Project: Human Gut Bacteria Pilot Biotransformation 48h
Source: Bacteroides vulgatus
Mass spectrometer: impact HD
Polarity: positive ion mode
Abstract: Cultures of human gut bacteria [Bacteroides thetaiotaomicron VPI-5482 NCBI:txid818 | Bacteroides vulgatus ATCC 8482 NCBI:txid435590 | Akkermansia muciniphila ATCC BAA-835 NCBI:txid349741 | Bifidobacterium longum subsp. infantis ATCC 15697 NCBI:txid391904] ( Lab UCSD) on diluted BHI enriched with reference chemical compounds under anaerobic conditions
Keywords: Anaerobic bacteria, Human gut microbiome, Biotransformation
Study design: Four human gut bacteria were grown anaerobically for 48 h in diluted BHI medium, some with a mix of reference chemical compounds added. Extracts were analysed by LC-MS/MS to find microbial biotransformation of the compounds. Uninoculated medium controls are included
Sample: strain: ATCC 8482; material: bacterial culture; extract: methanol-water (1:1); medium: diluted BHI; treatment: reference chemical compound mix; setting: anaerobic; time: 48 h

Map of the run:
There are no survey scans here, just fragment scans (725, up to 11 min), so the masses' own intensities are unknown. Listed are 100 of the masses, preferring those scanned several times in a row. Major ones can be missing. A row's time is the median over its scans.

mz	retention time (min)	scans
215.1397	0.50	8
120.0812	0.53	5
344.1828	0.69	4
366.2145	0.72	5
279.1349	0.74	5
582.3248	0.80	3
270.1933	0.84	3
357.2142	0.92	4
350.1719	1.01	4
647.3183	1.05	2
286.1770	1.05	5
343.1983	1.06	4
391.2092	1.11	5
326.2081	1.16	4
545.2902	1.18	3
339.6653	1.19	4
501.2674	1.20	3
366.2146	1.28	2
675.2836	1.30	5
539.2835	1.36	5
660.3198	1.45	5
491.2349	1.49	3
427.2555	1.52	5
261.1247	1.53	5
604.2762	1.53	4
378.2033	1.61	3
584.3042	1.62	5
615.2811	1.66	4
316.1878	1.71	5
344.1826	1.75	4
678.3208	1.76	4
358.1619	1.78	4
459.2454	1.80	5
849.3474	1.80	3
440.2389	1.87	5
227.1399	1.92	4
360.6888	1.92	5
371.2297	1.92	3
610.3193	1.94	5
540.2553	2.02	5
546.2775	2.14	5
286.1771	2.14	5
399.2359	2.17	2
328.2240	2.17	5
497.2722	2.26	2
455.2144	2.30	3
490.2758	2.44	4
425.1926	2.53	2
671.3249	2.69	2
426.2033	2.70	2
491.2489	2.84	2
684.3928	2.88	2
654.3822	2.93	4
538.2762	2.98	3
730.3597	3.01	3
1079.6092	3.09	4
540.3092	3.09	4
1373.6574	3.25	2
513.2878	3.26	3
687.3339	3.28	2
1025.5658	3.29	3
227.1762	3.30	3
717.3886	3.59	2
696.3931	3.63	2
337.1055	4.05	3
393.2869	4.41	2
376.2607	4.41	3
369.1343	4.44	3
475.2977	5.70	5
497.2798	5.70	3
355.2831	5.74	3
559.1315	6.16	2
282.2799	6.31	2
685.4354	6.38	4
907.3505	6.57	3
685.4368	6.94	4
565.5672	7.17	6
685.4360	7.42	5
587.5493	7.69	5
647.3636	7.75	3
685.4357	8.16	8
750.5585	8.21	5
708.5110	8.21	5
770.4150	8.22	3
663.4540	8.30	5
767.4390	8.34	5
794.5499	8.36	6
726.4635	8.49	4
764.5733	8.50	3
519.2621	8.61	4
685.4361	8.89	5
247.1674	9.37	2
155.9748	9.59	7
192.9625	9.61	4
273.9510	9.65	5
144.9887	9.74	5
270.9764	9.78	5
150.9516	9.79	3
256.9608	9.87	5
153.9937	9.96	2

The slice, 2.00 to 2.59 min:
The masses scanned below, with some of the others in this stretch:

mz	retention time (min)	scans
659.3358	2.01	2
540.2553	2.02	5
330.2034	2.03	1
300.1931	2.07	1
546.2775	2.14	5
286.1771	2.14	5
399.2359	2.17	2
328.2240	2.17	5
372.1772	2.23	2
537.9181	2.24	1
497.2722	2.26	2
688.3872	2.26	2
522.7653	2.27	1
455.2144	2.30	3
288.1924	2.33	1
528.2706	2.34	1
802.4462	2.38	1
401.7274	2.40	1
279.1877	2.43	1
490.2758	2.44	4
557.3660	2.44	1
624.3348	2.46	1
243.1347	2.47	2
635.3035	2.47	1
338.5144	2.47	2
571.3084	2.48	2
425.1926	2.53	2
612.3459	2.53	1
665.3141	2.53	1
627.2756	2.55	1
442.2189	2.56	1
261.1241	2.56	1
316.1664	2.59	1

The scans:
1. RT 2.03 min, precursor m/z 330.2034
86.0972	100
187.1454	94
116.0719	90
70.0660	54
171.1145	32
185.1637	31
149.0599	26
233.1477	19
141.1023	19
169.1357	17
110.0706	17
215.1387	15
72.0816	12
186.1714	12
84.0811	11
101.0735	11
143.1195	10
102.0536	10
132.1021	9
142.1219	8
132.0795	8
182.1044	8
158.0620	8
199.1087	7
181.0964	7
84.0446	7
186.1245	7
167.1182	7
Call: Ion C15H28N3O5+, likely [M+H]+ of C15H27N3O5; structure open.
Peak formulas, by exact mass: 199.1087 = C9H15N2O3+ loss of C6H13NO2 | 187.1454 = C9H19N2O2+ loss of C6H9NO3 | 186.1245 = C8H16N3O2+ loss of C7H12O3 | 171.1145 = C8H15N2O2+ loss of C7H13NO3 | 167.1182 = C9H15N2O+ loss of C6H13NO4 | 149.0599 = C9H9O2+ | 141.1023 = C7H13N2O+ loss of C8H15NO4 | 132.1021 = C6H14NO2+ loss of C9H14N2O3 | 116.0719 = C5H10NO2+ | 86.0972 = C5H12N+ | 84.0811 = C5H10N+ | 84.0446 = C4H6NO+ | 72.0816 = C4H10N+ | 70.0660 = C4H8N+
Candidates for C15H27N3O5 [M+H]+, with the chance of each: Thr-Ile-Pro, CCC(C)C(NC(=O)C(N)C(C)O)C(=O)N1CCCC1C(=O)O 0.10 | Thr-Leu-Pro, CC(C)CC(NC(=O)C(N)C(C)O)C(=O)N1CCCC1C(=O)O 0.07 | other 0.83

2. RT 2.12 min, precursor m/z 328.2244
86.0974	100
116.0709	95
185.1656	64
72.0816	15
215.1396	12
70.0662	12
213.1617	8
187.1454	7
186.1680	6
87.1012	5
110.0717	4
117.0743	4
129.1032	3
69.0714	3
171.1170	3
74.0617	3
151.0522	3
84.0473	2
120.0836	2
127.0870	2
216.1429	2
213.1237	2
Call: Ion C16H30N3O4+, likely [M+H]+ of C16H29N3O4; structure open.
Peak formulas, by exact mass: 215.1396 = C10H19N2O3+ loss of C6H11NO | 213.1617 = C11H21N2O2+ loss of C5H9NO2 | 187.1454 = C9H19N2O2+ loss of C7H11NO2 | 185.1656 = C10H21N2O+ loss of C6H9NO3 | 116.0709 = C5H10NO2+ | 86.0974 = C5H12N+ | 72.0816 = C4H10N+ | 70.0662 = C4H8N+
Candidates for C16H29N3O4 [M+H]+, with the chance of each: Ile-Val-Pro, CCC(C)C(N)C(=O)NC(C(=O)N1CCCC1C(=O)O)C(C)C 0.10 | Val-Ile-Pro, CCC(C)C(NC(=O)C(N)C(C)C)C(=O)N1CCCC1C(=O)O 0.08 | Leu-Val-Pro, CC(C)CC(N)C(=O)NC(C(=O)N1CCCC1C(=O)O)C(C)C 0.06 | Val-Leu-Pro, CC(C)CC(NC(=O)C(N)C(C)C)C(=O)N1CCCC1C(=O)O 0.04 | other 0.72

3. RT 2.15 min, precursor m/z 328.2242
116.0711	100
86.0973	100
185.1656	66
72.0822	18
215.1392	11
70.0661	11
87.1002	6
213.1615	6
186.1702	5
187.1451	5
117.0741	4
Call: Ion C16H30N3O4+, likely [M+H]+ of C16H29N3O4; structure open.
Peak formulas, by exact mass: 215.1392 = C10H19N2O3+ loss of C6H11NO | 213.1615 = C11H21N2O2+ loss of C5H9NO2 | 187.1451 = C9H19N2O2+ loss of C7H11NO2 | 185.1656 = C10H21N2O+ loss of C6H9NO3 | 116.0711 = C5H10NO2+ | 86.0973 = C5H12N+ | 70.0661 = C4H8N+
Candidates for C16H29N3O4 [M+H]+, with the chance of each: Ile-Val-Pro, CCC(C)C(N)C(=O)NC(C(=O)N1CCCC1C(=O)O)C(C)C 0.10 | Val-Ile-Pro, CCC(C)C(NC(=O)C(N)C(C)C)C(=O)N1CCCC1C(=O)O 0.08 | Leu-Val-Pro, CC(C)CC(N)C(=O)NC(C(=O)N1CCCC1C(=O)O)C(C)C 0.06 | Val-Leu-Pro, CC(C)CC(NC(=O)C(N)C(C)C)C(=O)N1CCCC1C(=O)O 0.04 | other 0.72

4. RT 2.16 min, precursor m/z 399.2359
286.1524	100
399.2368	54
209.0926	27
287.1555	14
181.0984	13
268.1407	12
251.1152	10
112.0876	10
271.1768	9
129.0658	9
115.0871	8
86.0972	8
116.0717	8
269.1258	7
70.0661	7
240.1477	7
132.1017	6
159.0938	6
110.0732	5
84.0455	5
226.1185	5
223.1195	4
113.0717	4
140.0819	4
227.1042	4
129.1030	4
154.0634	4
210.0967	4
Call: Ion C17H31N6O5+, likely [M+H]+ of C17H30N6O5; structure open.
Peak formulas, by exact mass: 399.2368 = C17H31N6O5+ precursor | 286.1524 = C11H20N5O4+ loss of C6H11NO | 271.1768 = C12H23N4O3+ loss of C5H8N2O2 | 269.1258 = C11H17N4O4+ loss of C6H14N2O | 268.1407 = C11H18N5O3+ loss of C6H13NO2 | 251.1152 = C11H15N4O3+ loss of C6H16N2O2 | 223.1195 = C10H15N4O2+ loss of C7H16N2O3 | 209.0926 = C10H13N2O3+ loss of C7H18N4O2 | 181.0984 = C9H13N2O2+ | 132.1017 = C6H14NO2+ | 129.0658 = C5H9N2O2+ | 116.0717 = C5H10NO2+ | 115.0871 = C5H11N2O+ | 112.0876 = C5H10N3+ | 86.0972 = C5H12N+ | 84.0455 = C4H6NO+ | 70.0661 = C4H8N+

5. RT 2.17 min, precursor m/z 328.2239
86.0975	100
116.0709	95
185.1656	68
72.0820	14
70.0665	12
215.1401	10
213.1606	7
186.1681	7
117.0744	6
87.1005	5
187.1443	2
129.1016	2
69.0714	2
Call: Ion C16H30N3O4+, likely [M+H]+ of C16H29N3O4; structure open.
Peak formulas, by exact mass: 215.1401 = C10H19N2O3+ loss of C6H11NO | 213.1606 = C11H21N2O2+ loss of C5H9NO2 | 185.1656 = C10H21N2O+ loss of C6H9NO3 | 116.0709 = C5H10NO2+ | 86.0975 = C5H12N+ | 72.0820 = C4H10N+
Candidates for C16H29N3O4 [M+H]+, with the chance of each: Ile-Val-Pro, CCC(C)C(N)C(=O)NC(C(=O)N1CCCC1C(=O)O)C(C)C 0.10 | Val-Ile-Pro, CCC(C)C(NC(=O)C(N)C(C)C)C(=O)N1CCCC1C(=O)O 0.08 | Leu-Val-Pro, CC(C)CC(N)C(=O)NC(C(=O)N1CCCC1C(=O)O)C(C)C 0.06 | Val-Leu-Pro, CC(C)CC(NC(=O)C(N)C(C)C)C(=O)N1CCCC1C(=O)O 0.04 | other 0.72

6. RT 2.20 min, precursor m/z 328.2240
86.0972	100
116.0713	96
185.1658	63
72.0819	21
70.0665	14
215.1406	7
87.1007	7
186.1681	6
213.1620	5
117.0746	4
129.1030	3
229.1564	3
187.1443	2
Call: Ion C16H30N3O4+, likely [M+H]+ of C16H29N3O4; structure open. Class: Carboxylic acids and derivatives.
Peak formulas, by exact mass: 215.1406 = C10H19N2O3+ loss of C6H11NO | 185.1658 = C10H21N2O+ loss of C6H9NO3 | 116.0713 = C5H10NO2+ | 86.0972 = C5H12N+ | 72.0819 = C4H10N+
Candidates for C16H29N3O4 [M+H]+, with the chance of each: Ile-Val-Pro, CCC(C)C(N)C(=O)NC(C(=O)N1CCCC1C(=O)O)C(C)C 0.10 | Val-Ile-Pro, CCC(C)C(NC(=O)C(N)C(C)C)C(=O)N1CCCC1C(=O)O 0.08 | Leu-Val-Pro, CC(C)CC(N)C(=O)NC(C(=O)N1CCCC1C(=O)O)C(C)C 0.06 | Val-Leu-Pro, CC(C)CC(NC(=O)C(N)C(C)C)C(=O)N1CCCC1C(=O)O 0.04 | other 0.72

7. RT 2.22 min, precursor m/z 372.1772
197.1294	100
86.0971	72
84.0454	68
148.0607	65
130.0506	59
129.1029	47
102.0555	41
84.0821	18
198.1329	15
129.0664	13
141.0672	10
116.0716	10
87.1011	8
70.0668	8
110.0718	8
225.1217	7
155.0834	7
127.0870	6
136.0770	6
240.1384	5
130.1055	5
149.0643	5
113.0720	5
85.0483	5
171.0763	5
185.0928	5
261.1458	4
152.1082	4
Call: Ion C16H26N3O7+, likely [M+H]+ of C16H25N3O7; structure open.
Peak formulas, by exact mass: 261.1458 = C11H21N2O5+ loss of C5H5NO2 | 197.1294 = C10H17N2O2+ loss of C6H9NO5 | 185.0928 = C8H13N2O3+ loss of C8H13NO4 | 171.0763 = C7H11N2O3+ | 152.1082 = C9H14NO+ | 148.0607 = C5H10NO4+ | 141.0672 = C6H9N2O2+ | 136.0770 = C8H10NO+ | 130.0506 = C5H8NO3+ | 129.1029 = C6H13N2O+ | 129.0664 = C5H9N2O2+ | 127.0870 = C6H11N2O+ | 116.0716 = C5H10NO2+ | 113.0720 = C5H9N2O+ | 110.0718 = C5H8N3+ | 102.0555 = C4H8NO2+ | 86.0971 = C5H12N+ | 84.0821 = C5H10N+ | 84.0454 = C4H6NO+
Candidates, with the chance of each: CC(C)CC(NC(=O)C1CCC(=O)N1)C(=O)NC(CCC(=O)O)C(=O)O as [M+H]+ (in silico) 0.15 | Glu-Leu-Glu, CC(C)CC(NC(=O)C(N)CCC(=O)O)C(=O)NC(CCC(=O)O)C(=O)O as [M+H-H2O]+ 0.10 | other 0.75

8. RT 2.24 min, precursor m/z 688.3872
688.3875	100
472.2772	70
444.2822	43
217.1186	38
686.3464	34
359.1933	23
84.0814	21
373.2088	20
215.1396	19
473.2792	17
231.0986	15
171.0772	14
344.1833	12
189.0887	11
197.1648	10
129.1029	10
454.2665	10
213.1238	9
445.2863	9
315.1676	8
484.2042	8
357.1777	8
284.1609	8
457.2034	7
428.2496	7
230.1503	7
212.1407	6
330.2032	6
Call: By mass alone: 171.0772 C7H11N2O3+, 129.1029 C6H13N2O+, 84.0814 C5H10N+. Possible markers: 84.0814 (lysine or pipecolate immonium). No confident formula. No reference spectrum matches.

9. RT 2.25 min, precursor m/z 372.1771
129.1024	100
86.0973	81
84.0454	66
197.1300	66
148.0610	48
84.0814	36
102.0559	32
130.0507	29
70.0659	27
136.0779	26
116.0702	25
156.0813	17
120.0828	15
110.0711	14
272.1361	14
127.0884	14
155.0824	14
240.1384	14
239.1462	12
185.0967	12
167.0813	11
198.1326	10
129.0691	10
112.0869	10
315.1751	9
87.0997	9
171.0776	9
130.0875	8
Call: By mass alone: 156.0813 C11H10N+, 130.0875 C6H12NO2+, 130.0507 C5H8NO3+, 112.0869 C5H10N3+, 110.0711 C5H8N3+, 102.0559 C4H8NO2+, 86.0973 C5H12N+, 84.0814 C5H10N+, 84.0454 C4H6NO+, 70.0659 C4H8N+. Possible markers: 86.0973 (leucine or isoleucine immonium), 84.0814 (lysine or pipecolate immonium), 84.0454 (glutamate or glutamine fragment). No confident formula. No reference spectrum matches.

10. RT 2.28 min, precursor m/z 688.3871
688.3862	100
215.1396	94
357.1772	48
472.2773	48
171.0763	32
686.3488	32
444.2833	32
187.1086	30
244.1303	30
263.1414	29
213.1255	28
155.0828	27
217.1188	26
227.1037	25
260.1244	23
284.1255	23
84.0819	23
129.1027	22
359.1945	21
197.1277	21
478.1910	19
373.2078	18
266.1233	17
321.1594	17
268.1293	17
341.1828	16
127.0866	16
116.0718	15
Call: By mass alone: 171.0763 C7H11N2O3+, 116.0718 C5H10NO2+, 84.0819 C5H10N+. Possible markers: 84.0819 (lysine or pipecolate immonium). No confident formula. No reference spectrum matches.

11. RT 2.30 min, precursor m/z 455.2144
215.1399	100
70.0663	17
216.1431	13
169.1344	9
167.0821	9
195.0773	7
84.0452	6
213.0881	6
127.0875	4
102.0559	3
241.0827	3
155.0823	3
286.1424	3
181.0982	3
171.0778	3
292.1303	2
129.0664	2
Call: Ion formula probably C20H31N4O8+.
Peak formulas, by exact mass: 215.1399 = C10H19N2O3+ | 213.0881 = C9H13N2O4+ | 195.0773 = C9H11N2O3+ | 169.1344 = C9H17N2O+ | 167.0821 = C8H11N2O2+ | 84.0452 = C4H6NO+ | 70.0663 = C4H8N+
Candidates for C20H30N4O8 [M+H]+, with the chance of each: CC(C)C(NC(=O)C1CCCN1C(=O)C(CCC(=O)O)NC(=O)C1CCC(=O)N1)C(=O)O (in silico) 0.11 | other 0.89

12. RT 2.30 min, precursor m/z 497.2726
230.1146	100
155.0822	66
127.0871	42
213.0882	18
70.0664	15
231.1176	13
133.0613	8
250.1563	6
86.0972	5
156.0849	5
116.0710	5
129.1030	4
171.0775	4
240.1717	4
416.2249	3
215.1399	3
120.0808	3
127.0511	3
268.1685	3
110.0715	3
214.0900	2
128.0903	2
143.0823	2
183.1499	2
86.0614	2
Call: [M+H]+ of C22H36N6O7; a weak lead is CCC(C)C(NC(=O)C1CCCN1C(=O)CN)C(=O)N1CCCC1C(=O)NC(CC(N)=O)C(=O)O or something close to it.
Peak formulas, by exact mass: 250.1563 = C13H20N3O2+ | 230.1146 = C9H16N3O4+ | 155.0822 = C7H11N2O2+ | 133.0613 = C4H9N2O3+ | 129.1030 = C6H13N2O+ | 127.0871 = C6H11N2O+ | 116.0710 = C5H10NO2+ | 86.0972 = C5H12N+ | 70.0664 = C4H8N+

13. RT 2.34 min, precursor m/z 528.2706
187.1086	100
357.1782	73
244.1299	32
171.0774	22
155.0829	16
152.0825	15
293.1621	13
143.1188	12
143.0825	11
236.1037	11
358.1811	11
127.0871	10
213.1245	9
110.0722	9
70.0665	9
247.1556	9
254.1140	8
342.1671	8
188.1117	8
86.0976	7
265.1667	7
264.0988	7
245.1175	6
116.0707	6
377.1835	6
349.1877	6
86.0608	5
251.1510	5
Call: By mass alone: 143.1188 C7H15N2O+, 116.0707 C5H10NO2+, 86.0976 C5H12N+, 86.0608 C4H8NO+. No confident formula. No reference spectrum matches.

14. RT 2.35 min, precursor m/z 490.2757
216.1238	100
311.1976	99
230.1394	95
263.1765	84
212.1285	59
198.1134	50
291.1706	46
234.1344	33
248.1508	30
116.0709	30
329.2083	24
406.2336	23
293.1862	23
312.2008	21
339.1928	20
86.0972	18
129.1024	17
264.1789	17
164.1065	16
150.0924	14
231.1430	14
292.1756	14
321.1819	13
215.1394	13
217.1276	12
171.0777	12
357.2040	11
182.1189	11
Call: By mass alone: 150.0924 C9H12NO+, 116.0709 C5H10NO2+, 86.0972 C5H12N+. Possible markers: 86.0972 (leucine or isoleucine immonium). No confident formula. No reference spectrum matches.

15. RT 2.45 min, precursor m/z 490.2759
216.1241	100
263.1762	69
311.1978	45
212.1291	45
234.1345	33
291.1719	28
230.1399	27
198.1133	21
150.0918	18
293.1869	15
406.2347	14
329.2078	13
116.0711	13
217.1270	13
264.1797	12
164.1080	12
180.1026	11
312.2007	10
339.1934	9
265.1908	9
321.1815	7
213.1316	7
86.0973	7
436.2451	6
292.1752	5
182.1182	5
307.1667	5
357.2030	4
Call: By mass alone: 164.1080 C10H14NO+, 116.0711 C5H10NO2+, 86.0973 C5H12N+. No confident formula. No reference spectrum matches.

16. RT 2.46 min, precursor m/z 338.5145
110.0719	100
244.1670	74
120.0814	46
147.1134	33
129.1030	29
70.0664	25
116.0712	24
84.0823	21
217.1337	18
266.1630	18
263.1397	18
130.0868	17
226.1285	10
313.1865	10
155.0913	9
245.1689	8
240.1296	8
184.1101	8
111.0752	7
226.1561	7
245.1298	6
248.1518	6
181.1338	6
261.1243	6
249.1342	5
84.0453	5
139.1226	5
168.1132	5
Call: By mass alone: 129.1030 C6H13N2O+, 120.0814 C8H10N+, 116.0712 C5H10NO2+, 70.0664 C4H8N+. Possible markers: 120.0814 (phenylalanine immonium), 70.0664 (proline immonium). No confident formula. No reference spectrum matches.

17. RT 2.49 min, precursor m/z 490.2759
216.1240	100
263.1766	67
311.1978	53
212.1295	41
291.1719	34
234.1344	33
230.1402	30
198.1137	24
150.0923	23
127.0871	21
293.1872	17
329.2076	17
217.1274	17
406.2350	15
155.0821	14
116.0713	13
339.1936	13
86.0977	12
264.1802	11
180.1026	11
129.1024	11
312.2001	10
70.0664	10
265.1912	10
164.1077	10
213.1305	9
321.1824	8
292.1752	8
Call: By mass alone: 150.0923 C9H12NO+, 116.0713 C5H10NO2+, 86.0977 C5H12N+, 70.0664 C4H8N+. No confident formula. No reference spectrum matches.

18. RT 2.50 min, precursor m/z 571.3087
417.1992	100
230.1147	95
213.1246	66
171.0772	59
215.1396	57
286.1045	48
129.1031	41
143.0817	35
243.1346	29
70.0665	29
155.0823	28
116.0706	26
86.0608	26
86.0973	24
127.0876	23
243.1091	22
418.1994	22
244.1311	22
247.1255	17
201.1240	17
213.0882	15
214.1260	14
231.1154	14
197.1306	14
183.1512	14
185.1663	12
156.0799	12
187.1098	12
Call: By mass alone: 171.0772 C7H11N2O3+, 155.0823 C7H11N2O2+, 143.0817 C6H11N2O2+, 129.1031 C6H13N2O+, 127.0876 C6H11N2O+, 116.0706 C5H10NO2+, 86.0973 C5H12N+, 86.0608 C4H8NO+. Possible markers: 86.0973 (leucine or isoleucine immonium). No confident formula. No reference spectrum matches.

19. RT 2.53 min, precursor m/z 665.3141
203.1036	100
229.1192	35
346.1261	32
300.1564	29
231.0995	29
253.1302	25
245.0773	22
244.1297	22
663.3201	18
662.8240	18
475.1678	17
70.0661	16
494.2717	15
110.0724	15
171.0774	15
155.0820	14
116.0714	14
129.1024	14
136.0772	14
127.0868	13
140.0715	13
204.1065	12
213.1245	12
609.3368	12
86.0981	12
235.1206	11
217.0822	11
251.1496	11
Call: Ion C30H45N6O11+, likely [M+H]+ of C30H44N6O11; structure open. Class: Polypeptides. A better scan would help confirm this.
Peak formulas, by exact mass: 494.2717 = C21H40N3O10+ loss of C9H5N3O | 475.1678 = C18H27N4O11+ loss of C12H18N2 | 300.1564 = C13H22N3O5+ | 251.1496 = C11H23O6+ | 245.0773 = C9H13N2O6+ | 244.1297 = C10H18N3O4+ | 235.1206 = C11H15N4O2+ | 229.1192 = C10H17N2O4+ | 217.0822 = C8H13N2O5+ | 213.1245 = C10H17N2O3+ | 203.1036 = C8H15N2O4+ | 171.0774 = C7H11N2O3+ | 155.0820 = C7H11N2O2+ | 140.0715 = C7H10NO2+ | 136.0772 = C8H10NO+ | 129.1024 = C6H13N2O+ | 127.0868 = C6H11N2O+ | 116.0714 = C5H10NO2+ | 110.0724 = C5H8N3+ | 70.0661 = C4H8N+

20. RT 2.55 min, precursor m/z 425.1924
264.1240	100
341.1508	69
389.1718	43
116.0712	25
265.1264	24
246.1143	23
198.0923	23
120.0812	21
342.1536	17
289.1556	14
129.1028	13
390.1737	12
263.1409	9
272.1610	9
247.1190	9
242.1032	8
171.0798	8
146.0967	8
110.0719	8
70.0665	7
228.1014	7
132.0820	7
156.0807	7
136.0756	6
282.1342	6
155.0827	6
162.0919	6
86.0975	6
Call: Ion formula probably C20H29N2O8+.
Peak formulas, by exact mass: 389.1718 = C20H25N2O6+ loss of 2 H2O | 341.1508 = C19H21N2O4+ | 289.1556 = C16H21N2O3+ loss of C4H8O5 | 282.1342 = C14H20NO5+ loss of C6H9NO3 | 264.1240 = C14H18NO4+ loss of C6H11NO4 | 263.1409 = C14H19N2O3+ loss of C6H10O5 | 246.1143 = C14H16NO3+ loss of C6H13NO5 | 242.1032 = C11H16NO5+ loss of C9H13NO3 | 198.0923 = C13H12NO+ | 162.0919 = C10H12NO+ | 156.0807 = C11H10N+ | 155.0827 = C7H11N2O2+ | 146.0967 = C10H12N+ | 136.0756 = C8H10NO+ | 132.0820 = C9H10N+ | 129.1028 = C6H13N2O+ | 120.0812 = C8H10N+ | 116.0712 = C5H10NO2+ | 86.0975 = C5H12N+
Candidates for C20H28N2O8 [M+H]+, with the chance of each: O=C(CNC(Cc1ccccc1)C(=O)N1CCCC1C(=O)O)C(O)C(O)C(O)CO (in silico) 0.17 | other 0.83

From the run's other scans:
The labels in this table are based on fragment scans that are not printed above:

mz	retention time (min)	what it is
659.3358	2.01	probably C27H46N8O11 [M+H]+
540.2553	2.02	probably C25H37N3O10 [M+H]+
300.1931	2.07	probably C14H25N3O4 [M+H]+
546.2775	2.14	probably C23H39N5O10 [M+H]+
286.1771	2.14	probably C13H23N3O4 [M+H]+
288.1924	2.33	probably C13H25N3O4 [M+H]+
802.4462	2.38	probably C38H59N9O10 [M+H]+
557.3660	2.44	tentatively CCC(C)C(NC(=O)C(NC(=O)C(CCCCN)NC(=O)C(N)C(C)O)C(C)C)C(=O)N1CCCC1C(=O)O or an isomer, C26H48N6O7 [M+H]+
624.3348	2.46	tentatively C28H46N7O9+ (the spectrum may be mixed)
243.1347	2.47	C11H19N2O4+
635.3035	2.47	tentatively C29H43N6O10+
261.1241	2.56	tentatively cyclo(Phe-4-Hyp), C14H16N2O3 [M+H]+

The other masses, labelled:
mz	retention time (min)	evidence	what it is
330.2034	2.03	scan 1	probably C15H27N3O5 [M+H]+
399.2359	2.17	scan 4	probably C17H30N6O5 [M+H]+
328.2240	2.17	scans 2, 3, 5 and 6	probably C16H29N3O4 [M+H]+
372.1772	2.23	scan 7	probably C16H25N3O7 [M+H]+
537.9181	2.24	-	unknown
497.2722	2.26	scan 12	tentatively CCC(C)C(NC(=O)C1CCCN1C(=O)CN)C(=O)N1CCCC1C(=O)NC(CC(N)=O)C(=O)O or an isomer, C22H36N6O7 [M+H]+
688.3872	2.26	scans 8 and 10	unknown
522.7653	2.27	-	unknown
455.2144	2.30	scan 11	tentatively C20H31N4O8+
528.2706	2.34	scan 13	unknown
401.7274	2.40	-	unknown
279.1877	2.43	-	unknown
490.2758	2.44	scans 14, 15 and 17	unknown
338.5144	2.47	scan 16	unknown
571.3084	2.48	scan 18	unknown
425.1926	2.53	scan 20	tentatively C20H29N2O8+
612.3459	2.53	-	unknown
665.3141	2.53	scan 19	probably C30H44N6O11 [M+H]+
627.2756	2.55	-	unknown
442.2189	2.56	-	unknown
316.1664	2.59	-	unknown